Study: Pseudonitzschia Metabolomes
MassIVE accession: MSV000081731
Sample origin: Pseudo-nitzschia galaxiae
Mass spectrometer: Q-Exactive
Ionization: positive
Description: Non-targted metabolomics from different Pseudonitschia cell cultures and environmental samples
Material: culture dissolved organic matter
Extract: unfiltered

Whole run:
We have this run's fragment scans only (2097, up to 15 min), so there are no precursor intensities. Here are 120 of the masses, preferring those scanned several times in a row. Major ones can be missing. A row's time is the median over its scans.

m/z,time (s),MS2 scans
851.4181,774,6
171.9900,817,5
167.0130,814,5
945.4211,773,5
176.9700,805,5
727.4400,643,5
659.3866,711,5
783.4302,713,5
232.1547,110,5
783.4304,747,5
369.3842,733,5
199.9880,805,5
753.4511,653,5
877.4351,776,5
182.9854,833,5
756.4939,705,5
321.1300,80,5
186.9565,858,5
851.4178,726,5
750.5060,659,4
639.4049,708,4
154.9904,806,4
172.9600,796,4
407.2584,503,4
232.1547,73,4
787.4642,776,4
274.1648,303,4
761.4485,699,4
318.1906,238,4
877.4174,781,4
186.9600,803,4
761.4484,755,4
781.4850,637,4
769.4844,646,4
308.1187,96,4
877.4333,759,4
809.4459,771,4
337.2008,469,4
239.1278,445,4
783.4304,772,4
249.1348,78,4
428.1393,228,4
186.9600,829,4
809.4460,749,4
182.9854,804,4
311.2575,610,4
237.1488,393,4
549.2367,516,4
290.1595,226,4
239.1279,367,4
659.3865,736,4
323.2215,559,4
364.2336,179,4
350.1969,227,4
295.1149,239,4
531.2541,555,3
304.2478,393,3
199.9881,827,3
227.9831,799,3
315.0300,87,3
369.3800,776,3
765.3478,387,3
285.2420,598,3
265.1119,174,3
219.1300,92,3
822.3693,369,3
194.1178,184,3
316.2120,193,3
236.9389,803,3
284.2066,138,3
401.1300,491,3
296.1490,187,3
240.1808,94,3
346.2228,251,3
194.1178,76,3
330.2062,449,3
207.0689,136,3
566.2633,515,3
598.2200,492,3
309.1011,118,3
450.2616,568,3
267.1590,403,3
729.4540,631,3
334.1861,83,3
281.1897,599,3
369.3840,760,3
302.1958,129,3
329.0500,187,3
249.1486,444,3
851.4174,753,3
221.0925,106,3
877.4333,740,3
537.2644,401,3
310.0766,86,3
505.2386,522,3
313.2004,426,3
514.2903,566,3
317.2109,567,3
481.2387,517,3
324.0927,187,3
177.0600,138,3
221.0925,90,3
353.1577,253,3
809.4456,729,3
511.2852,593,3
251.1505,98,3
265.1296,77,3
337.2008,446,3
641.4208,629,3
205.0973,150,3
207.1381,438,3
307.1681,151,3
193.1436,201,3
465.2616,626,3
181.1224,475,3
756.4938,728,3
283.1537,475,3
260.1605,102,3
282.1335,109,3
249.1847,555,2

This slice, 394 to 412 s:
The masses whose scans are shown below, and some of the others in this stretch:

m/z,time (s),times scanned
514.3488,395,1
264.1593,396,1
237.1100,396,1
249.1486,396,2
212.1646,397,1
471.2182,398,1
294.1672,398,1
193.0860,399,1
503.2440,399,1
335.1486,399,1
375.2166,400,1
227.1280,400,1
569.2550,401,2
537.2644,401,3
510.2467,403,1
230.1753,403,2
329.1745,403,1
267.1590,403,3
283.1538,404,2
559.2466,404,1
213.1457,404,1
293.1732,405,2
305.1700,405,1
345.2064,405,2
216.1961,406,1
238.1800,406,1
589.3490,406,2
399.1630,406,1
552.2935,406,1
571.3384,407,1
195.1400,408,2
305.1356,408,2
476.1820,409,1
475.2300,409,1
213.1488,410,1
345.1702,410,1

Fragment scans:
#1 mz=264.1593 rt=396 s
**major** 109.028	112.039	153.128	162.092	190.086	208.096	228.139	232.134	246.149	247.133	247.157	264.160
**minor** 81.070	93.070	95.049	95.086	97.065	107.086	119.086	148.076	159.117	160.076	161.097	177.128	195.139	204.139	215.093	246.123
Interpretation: Composition C15H22NO3+; not identified further.
Peaks:
- 81.070: C6H9+
- 93.070: C7H9+
- 95.049: C6H7O+
- 95.086: C7H11+
- 97.065: C6H9O+
- 107.086: C8H11+
- 109.028: C6H5O2+
- 112.039: C5H6NO2+
- 119.086: C9H11+
- 148.076: C9H10NO+
- 153.128: C10H17O+
- 159.117: C12H15+
- 160.076: C10H10NO+
- 161.097: C11H13O+
- 162.092: C10H12NO+
- 177.128: C12H17O+ (C3H5NO2 lost)
- 190.086: C11H12NO2+ (C4H10O lost)
- 195.139: C12H19O2+ (C3H3NO lost)
- 204.139: C13H18NO+ (C2H4O2 lost)
- 208.096: C11H14NO3+ (C4H8 lost)
- 228.139: C15H18NO+ (2 H2O lost)
- 232.134: C14H18NO2+ (CH4O lost)
- 246.149: C15H20NO2+ (H2O lost)
- 247.133: C15H19O3+ (NH3 lost)
- 247.157: C15H21NO2+•
- 264.160: precursor

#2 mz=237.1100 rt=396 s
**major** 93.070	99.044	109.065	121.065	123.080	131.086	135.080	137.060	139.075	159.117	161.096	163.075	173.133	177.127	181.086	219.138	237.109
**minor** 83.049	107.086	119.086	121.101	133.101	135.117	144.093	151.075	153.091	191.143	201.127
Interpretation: Ion formula probably C11H18NaO4+. The call may need more than this one scan.
Peaks:
- 83.049: C5H7O+
- 93.070: C7H9+
- 99.044: C5H7O2+
- 107.086: C8H11+
- 109.065: C7H9O+
- 119.086: C9H11+
- 121.065: C8H9O+
- 121.101: C9H13+
- 123.080: C8H11O+
- 131.086: C10H11+
- 133.101: C10H13+
- 135.080: C9H11O+
- 135.117: C10H15+
- 137.060: C8H9O2+
- 139.075: C8H11O2+ (C3H7NaO2 lost)
- 151.075: C9H11O2+
- 153.091: C9H13O2+ (C2H5NaO2 lost)
- 161.096: C11H13O+
- 163.075: C10H11O2+
- 181.086: C10H13O3+
- 237.109: precursor

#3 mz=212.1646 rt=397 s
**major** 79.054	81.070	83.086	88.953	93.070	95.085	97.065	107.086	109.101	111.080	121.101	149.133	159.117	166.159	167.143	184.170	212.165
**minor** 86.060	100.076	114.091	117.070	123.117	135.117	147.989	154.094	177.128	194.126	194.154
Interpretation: Composition C12H22NO2+; not identified further.
Peaks:
- 79.054: C6H7+
- 81.070: C6H9+
- 83.086: C6H11+
- 86.060: C4H8NO+
- 93.070: C7H9+
- 95.085: C7H11+
- 97.065: C6H9O+
- 100.076: C5H10NO+
- 107.086: C8H11+
- 109.101: C8H13+
- 111.080: C7H11O+
- 114.091: C6H12NO+ (C6H10O lost)
- 117.070: C9H9+
- 121.101: C9H13+ (C3H9NO2 lost)
- 123.117: C9H15+ (C3H7NO2 lost)
- 135.117: C10H15+ (C2H7NO2 lost)
- 149.133: C11H17+ (CH5NO2 lost)
- 159.117: C12H15+ (2 H2O + NH3 lost)
- 166.159: C11H20N+ (CH2O2 lost)
- 167.143: C11H19O+ (CH3NO lost)
- 177.128: C12H17O+ (H2O + NH3 lost)
- 184.170: C11H22NO+ (CO lost)
- 194.154: C12H20NO+ (H2O lost)
- 212.165: precursor

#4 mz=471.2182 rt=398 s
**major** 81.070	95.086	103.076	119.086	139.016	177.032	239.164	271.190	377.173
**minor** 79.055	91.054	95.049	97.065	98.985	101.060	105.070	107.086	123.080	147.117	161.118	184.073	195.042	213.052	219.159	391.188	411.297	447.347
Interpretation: Fragments with one fitting formula: 147.117 C11H15+, 119.086 C9H11+, 107.086 C8H11+, 105.070 C8H9+, 103.076 C5H11O2+, 97.065 C6H9O+, 95.086 C7H11+, 95.049 C6H7O+, 91.054 C7H7+, 81.070 C6H9+, 79.055 C6H7+. No confident formula. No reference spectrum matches.

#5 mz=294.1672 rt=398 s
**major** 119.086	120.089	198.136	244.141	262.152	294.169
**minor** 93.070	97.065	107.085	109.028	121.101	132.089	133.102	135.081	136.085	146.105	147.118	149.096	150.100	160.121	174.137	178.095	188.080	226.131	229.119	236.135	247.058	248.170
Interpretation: Ion formula probably C14H25NNaO4+. Another ion of the same compound would help confirm this.

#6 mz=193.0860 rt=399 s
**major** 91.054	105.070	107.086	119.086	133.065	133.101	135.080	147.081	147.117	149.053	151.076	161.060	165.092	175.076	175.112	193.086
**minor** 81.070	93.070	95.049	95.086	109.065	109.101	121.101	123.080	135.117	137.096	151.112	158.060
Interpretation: Composition C11H13O3+; not identified further.
Peaks:
- 81.070: C6H9+
- 91.054: C7H7+
- 93.070: C7H9+
- 95.049: C6H7O+ (C5H6O2 lost)
- 95.086: C7H11+ (C4H2O3 lost)
- 105.070: C8H9+ (C3H4O3 lost)
- 107.086: C8H11+ (C3H2O3 lost)
- 109.065: C7H9O+ (C4H4O2 lost)
- 109.101: C8H13+ (C3O3 lost)
- 119.086: C9H11+ (C2H2O3 lost)
- 121.101: C9H13+ (C2O3 lost)
- 123.080: C8H11O+ (C3H2O2 lost)
- 133.065: C9H9O+ (C2H4O2 lost)
- 135.080: C9H11O+ (C2H2O2 lost)
- 137.096: C9H13O+ (C2O2 lost)
- 147.081: C10H11O+ (CH2O2 lost)
- 151.076: C9H11O2+ (C2H2O lost)
- 161.060: C10H9O2+ (CH4O lost)
- 165.092: C10H13O2+ (CO lost)
- 175.076: C11H11O2+ (H2O lost)
- 193.086: precursor

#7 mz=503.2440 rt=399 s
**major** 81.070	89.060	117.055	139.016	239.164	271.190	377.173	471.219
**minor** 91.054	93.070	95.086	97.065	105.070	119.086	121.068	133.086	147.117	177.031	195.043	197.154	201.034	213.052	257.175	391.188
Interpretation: Precursor loses CH4O to 471.219. Fragments with one fitting formula: 147.117 C11H15+, 133.086 C6H13O3+, 119.086 C9H11+, 117.055 C5H9O3+, 95.086 C7H11+, 91.054 C7H7+, 89.060 C4H9O2+, 81.070 C6H9+. No confident formula. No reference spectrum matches.

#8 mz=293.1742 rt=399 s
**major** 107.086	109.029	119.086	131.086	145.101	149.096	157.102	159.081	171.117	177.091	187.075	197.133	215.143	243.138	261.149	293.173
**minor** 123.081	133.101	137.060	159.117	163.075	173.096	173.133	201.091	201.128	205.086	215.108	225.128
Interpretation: Precursor loses CH4O to 261.149. Fragments with one fitting formula: 173.133 C13H17+, 171.117 C13H15+, 159.117 C12H15+, 157.102 C12H13+, 149.096 C10H13O+, 145.101 C11H13+, 137.060 C8H9O2+, 133.101 C10H13+, 131.086 C10H11+, 123.081 C8H11O+, 119.086 C9H11+, 109.029 C6H5O2+, 107.086 C8H11+. Ranked ion formulas (unconfirmed): C17H25O4+ 0.47. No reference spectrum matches. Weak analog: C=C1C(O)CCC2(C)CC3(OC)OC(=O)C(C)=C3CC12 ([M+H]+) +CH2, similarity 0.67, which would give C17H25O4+.

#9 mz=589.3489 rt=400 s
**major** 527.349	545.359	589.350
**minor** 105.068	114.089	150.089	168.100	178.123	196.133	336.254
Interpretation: Ion formula probably C32H49N2O8+.
Peaks:
- 178.123: C11H16NO+
- 196.133: C11H18NO2+
- 336.254: C20H34NO3+
- 527.349: C31H47N2O5+ (CH2O3 lost)
- 545.359: C31H49N2O6+ (CO2 lost)
- 589.350: precursor

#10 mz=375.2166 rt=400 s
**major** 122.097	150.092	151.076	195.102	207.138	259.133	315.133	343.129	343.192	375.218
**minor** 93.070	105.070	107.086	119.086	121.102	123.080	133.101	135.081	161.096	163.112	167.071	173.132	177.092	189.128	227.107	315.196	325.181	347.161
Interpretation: C22H31O5+; most likely C22H30O5 as [M+H]+. No structure assigned.

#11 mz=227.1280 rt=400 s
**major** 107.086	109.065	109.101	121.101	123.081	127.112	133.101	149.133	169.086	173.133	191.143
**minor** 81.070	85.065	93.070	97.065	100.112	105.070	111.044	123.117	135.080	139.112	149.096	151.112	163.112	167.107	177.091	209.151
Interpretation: Composition C12H19O4+; not identified further.
Peaks:
- 81.070: C6H9+
- 85.065: C5H9O+
- 93.070: C7H9+
- 97.065: C6H9O+
- 105.070: C8H9+
- 107.086: C8H11+
- 109.065: C7H9O+
- 109.101: C8H13+
- 111.044: C6H7O2+
- 121.101: C9H13+
- 123.081: C8H11O+
- 123.117: C9H15+
- 127.112: C8H15O+
- 133.101: C10H13+ (C2H6O4 lost)
- 135.080: C9H11O+ (C3H8O3 lost)
- 139.112: C9H15O+ (C3H4O3 lost)
- 149.096: C10H13O+ (C2H6O3 lost)
- 149.133: C11H17+ (CH2O4 lost)
- 151.112: C10H15O+ (C2H4O3 lost)
- 163.112: C11H15O+ (CH2O2 + H2O lost)
- 167.107: C10H15O2+ (C2H4O2 lost)
- 169.086: C9H13O3+ (C3H6O lost)
- 177.091: C11H13O2+

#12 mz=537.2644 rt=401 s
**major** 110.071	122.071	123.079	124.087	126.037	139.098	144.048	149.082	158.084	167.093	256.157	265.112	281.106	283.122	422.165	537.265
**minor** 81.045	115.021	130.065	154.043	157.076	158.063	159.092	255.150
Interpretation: Fragments with one fitting formula: 167.093 C7H11N4O+, 159.092 C10H11N2+, 149.082 C7H9N4+, 139.098 C6H11N4+, 130.065 C9H8N+, 124.087 C6H10N3+, 122.071 C6H8N3+, 110.071 C5H8N3+, 81.045 C4H5N2+. Ranked ion formulas (unconfirmed): C28H37N6O3S+ 0.12. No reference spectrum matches.

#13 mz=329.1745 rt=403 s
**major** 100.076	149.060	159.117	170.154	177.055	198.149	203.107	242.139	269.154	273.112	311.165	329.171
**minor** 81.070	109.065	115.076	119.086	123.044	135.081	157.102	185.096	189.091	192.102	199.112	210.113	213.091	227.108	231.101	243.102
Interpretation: Precursor loses H2O to 311.165, C4H8 to 273.112, C2H4O2 to 269.154. Fragments with one fitting formula: 170.154 C10H20NO+, 159.117 C12H15+, 157.102 C12H13+, 135.081 C9H11O+, 123.044 C7H7O2+, 119.086 C9H11+, 115.076 C6H11O2+, 109.065 C7H9O+, 100.076 C5H10NO+, 81.070 C6H9+. No confident formula. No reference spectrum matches.

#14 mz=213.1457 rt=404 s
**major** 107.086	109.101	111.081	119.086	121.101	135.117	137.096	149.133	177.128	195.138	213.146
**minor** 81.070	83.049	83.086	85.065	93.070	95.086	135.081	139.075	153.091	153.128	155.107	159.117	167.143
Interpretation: Ion formula probably C10H22NaO3+. Another ion of the same compound would help confirm this.

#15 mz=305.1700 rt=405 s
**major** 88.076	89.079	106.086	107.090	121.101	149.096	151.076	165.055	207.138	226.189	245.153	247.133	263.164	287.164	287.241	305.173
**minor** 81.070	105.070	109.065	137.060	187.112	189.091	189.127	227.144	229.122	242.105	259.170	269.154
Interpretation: Fragments with one fitting formula: 149.096 C10H13O+, 121.101 C9H13+, 109.065 C7H9O+, 106.086 C4H12NO2+, 105.070 C8H9+, 88.076 C4H10NO+, 81.070 C6H9+. No confident formula. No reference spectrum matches.

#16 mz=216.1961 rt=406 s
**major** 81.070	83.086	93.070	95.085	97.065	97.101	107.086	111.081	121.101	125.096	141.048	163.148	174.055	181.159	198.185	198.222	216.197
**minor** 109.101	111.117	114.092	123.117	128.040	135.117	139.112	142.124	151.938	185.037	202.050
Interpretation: Level 3: related to the [M+H]+ ion of 3-hydroxylauric acid, CCCCCCCCCC(O)CC(=O)O, with +HN -O (-0.9840 Da). So [M+H]+ of C12H25NO2. Suggests O replaced by NH (such as acid to amide). Treat the relationship as a lead only.
Peaks:
- 81.070: C6H9+
- 83.086: C6H11+
- 93.070: C7H9+
- 95.085: C7H11+
- 97.065: C6H9O+
- 97.101: C7H13+
- 107.086: C8H11+
- 109.101: C8H13+
- 111.081: C7H11O+
- 111.117: C8H15+
- 114.092: C6H12NO+
- 121.101: C9H13+
- 123.117: C9H15+
- 135.117: C10H15+
- 139.112: C9H15O+
- 163.148: C12H19+ (2 H2O + NH3 lost)
- 181.159: C12H21O+ (H2O + NH3 lost)
- 198.185: C12H24NO+ (H2O lost)
- 216.197: precursor

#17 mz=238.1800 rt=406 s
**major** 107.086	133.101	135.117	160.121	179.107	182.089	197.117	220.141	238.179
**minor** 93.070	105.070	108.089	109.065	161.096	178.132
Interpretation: Ion formula probably C14H24NO2+.

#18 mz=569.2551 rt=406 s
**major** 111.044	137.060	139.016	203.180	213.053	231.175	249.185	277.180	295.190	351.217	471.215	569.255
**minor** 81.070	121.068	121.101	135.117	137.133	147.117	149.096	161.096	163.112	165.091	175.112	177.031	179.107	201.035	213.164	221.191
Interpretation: Fragments with one fitting formula: 149.096 C10H13O+, 147.117 C11H15+, 135.117 C10H15+, 121.101 C9H13+, 111.044 C6H7O2+, 81.070 C6H9+. Ranked ion formulas (unconfirmed): C27H46KO8S+ 0.10. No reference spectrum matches.

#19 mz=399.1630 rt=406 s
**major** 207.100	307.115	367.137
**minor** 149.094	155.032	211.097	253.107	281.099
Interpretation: C17H28NaO9+; most likely C17H28O9 as [M+Na]+. No structure assigned.
Peaks:
- 149.094: C8H14NaO+
- 155.032: C5H8NaO4+
- 207.100: C10H16NaO3+
- 211.097: C11H15O4+
- 253.107: C13H17O5+
- 281.099: C12H18NaO6+
- 307.115: C14H20NaO6+ (C3H8O3 lost)
- 367.137: C16H24NaO8+ (CH4O lost)

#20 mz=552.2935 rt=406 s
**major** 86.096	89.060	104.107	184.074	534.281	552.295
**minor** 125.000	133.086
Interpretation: Fragments with one fitting formula: 133.086 C6H13O3+, 104.107 C5H14NO+, 89.060 C4H9O2+, 86.096 C5H12N+. Often a marker: 104.107 (choline); isomers are possible. No confident formula. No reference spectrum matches.

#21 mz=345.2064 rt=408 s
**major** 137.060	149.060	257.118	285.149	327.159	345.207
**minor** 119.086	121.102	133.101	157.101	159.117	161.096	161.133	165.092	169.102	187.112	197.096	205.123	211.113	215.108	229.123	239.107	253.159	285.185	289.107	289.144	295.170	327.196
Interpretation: C21H29O4+; most likely C21H28O4 as [M+H]+. No structure assigned.
Peaks:
- 119.086: C9H11+
- 121.102: C9H13+
- 133.101: C10H13+
- 137.060: C8H9O2+
- 149.060: C9H9O2+
- 157.101: C12H13+
- 159.117: C12H15+
- 161.096: C11H13O+
- 161.133: C12H17+
- 165.092: C10H13O2+
- 169.102: C13H13+
- 187.112: C13H15O+
- 197.096: C14H13O+
- 205.123: C13H17O2+
- 215.108: C14H15O2+
- 229.123: C15H17O2+
- 253.159: C18H21O+ (C3H8O3 lost)
- 257.118: C16H17O3+ (C5H12O lost)
- 285.149: C18H21O3+ (C3H8O lost)
- 285.185: C19H25O2+ (C2H4O2 lost)
- 289.144: C17H21O4+ (C4H8 lost)
- 295.170: C20H23O2+
- 327.196: C21H27O3+ (H2O lost)
- 345.207: precursor

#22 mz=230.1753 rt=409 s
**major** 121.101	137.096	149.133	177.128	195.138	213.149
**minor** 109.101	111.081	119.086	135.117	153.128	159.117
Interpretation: C12H24NO3+; most likely C12H20O3 as [M+NH4]+. No structure assigned. Class: Lactones.
Peaks:
- 109.101: C8H13+
- 111.081: C7H11O+
- 119.086: C9H11+
- 121.101: C9H13+
- 135.117: C10H15+
- 137.096: C9H13O+
- 149.133: C11H17+
- 153.128: C10H17O+ (C2H7NO2 lost)
- 159.117: C12H15+
- 177.128: C12H17O+ (2 H2O + NH3 lost)
- 195.138: C12H19O2+ (H2O + NH3 lost)
- 213.149: C12H21O3+ (NH3 lost)

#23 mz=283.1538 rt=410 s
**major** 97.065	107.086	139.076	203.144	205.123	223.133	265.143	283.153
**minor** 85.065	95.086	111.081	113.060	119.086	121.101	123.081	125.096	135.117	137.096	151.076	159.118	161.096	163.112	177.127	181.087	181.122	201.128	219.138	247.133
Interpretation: Composition C15H23O5+; not identified further.
Peaks:
- 85.065: C5H9O+
- 95.086: C7H11+
- 97.065: C6H9O+
- 107.086: C8H11+
- 111.081: C7H11O+
- 113.060: C6H9O2+
- 119.086: C9H11+
- 121.101: C9H13+
- 123.081: C8H11O+
- 125.096: C8H13O+
- 135.117: C10H15+
- 137.096: C9H13O+
- 139.076: C8H11O2+
- 151.076: C9H11O2+
- 159.118: C12H15+
- 161.096: C11H13O+
- 163.112: C11H15O+
- 177.127: C12H17O+
- 181.087: C10H13O3+
- 181.122: C11H17O2+
- 201.128: C14H17O+
- 203.144: C14H19O+ (CH4O4 lost)
- 205.123: C13H17O2+ (C2H6O3 lost)
- 219.138: C14H19O2+ (CH2O2 + H2O lost)
- 223.133: C13H19O3+ (C2H4O2 lost)
- 247.133: C15H19O3+ (2 H2O lost)
- 265.143: C15H21O4+ (H2O lost)
- 283.153: precursor

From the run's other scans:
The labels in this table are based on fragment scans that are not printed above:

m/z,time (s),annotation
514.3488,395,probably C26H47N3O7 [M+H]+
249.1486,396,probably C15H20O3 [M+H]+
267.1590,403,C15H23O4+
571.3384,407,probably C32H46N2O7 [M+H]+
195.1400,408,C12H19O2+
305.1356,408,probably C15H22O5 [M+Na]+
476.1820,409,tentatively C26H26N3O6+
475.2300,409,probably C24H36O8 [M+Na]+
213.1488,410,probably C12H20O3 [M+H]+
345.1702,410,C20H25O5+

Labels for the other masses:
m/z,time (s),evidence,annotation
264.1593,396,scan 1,C15H22NO3+
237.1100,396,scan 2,tentatively C11H18NaO4+
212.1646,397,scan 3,C12H22NO2+
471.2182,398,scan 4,not assigned
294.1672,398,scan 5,tentatively C14H25NNaO4+
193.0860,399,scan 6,C11H13O3+
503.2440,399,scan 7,not assigned
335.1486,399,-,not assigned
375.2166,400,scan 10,probably C22H30O5 [M+H]+
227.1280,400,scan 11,C12H19O4+
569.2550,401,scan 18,not assigned
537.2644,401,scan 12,not assigned
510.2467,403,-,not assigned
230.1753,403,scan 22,probably C12H20O3 [M+NH4]+
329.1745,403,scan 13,not assigned
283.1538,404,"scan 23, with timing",probably [M+H]+ of the molecule that gives 305.1356 (C15H22O5)
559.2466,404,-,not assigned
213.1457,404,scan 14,tentatively C10H22NaO3+
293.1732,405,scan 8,not assigned
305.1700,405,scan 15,not assigned
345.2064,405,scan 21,probably C21H28O4 [M+H]+
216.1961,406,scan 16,probably C12H25NO2 [M+H]+
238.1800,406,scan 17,tentatively C14H24NO2+
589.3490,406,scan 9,tentatively C32H49N2O8+
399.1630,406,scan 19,probably C17H28O9 [M+Na]+
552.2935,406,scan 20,not assigned

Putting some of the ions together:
- At 408 s, 2 masses probably come from one molecule, C15H22O5: 305.1356 [M+Na]+ and 283.1538 [M+H]+.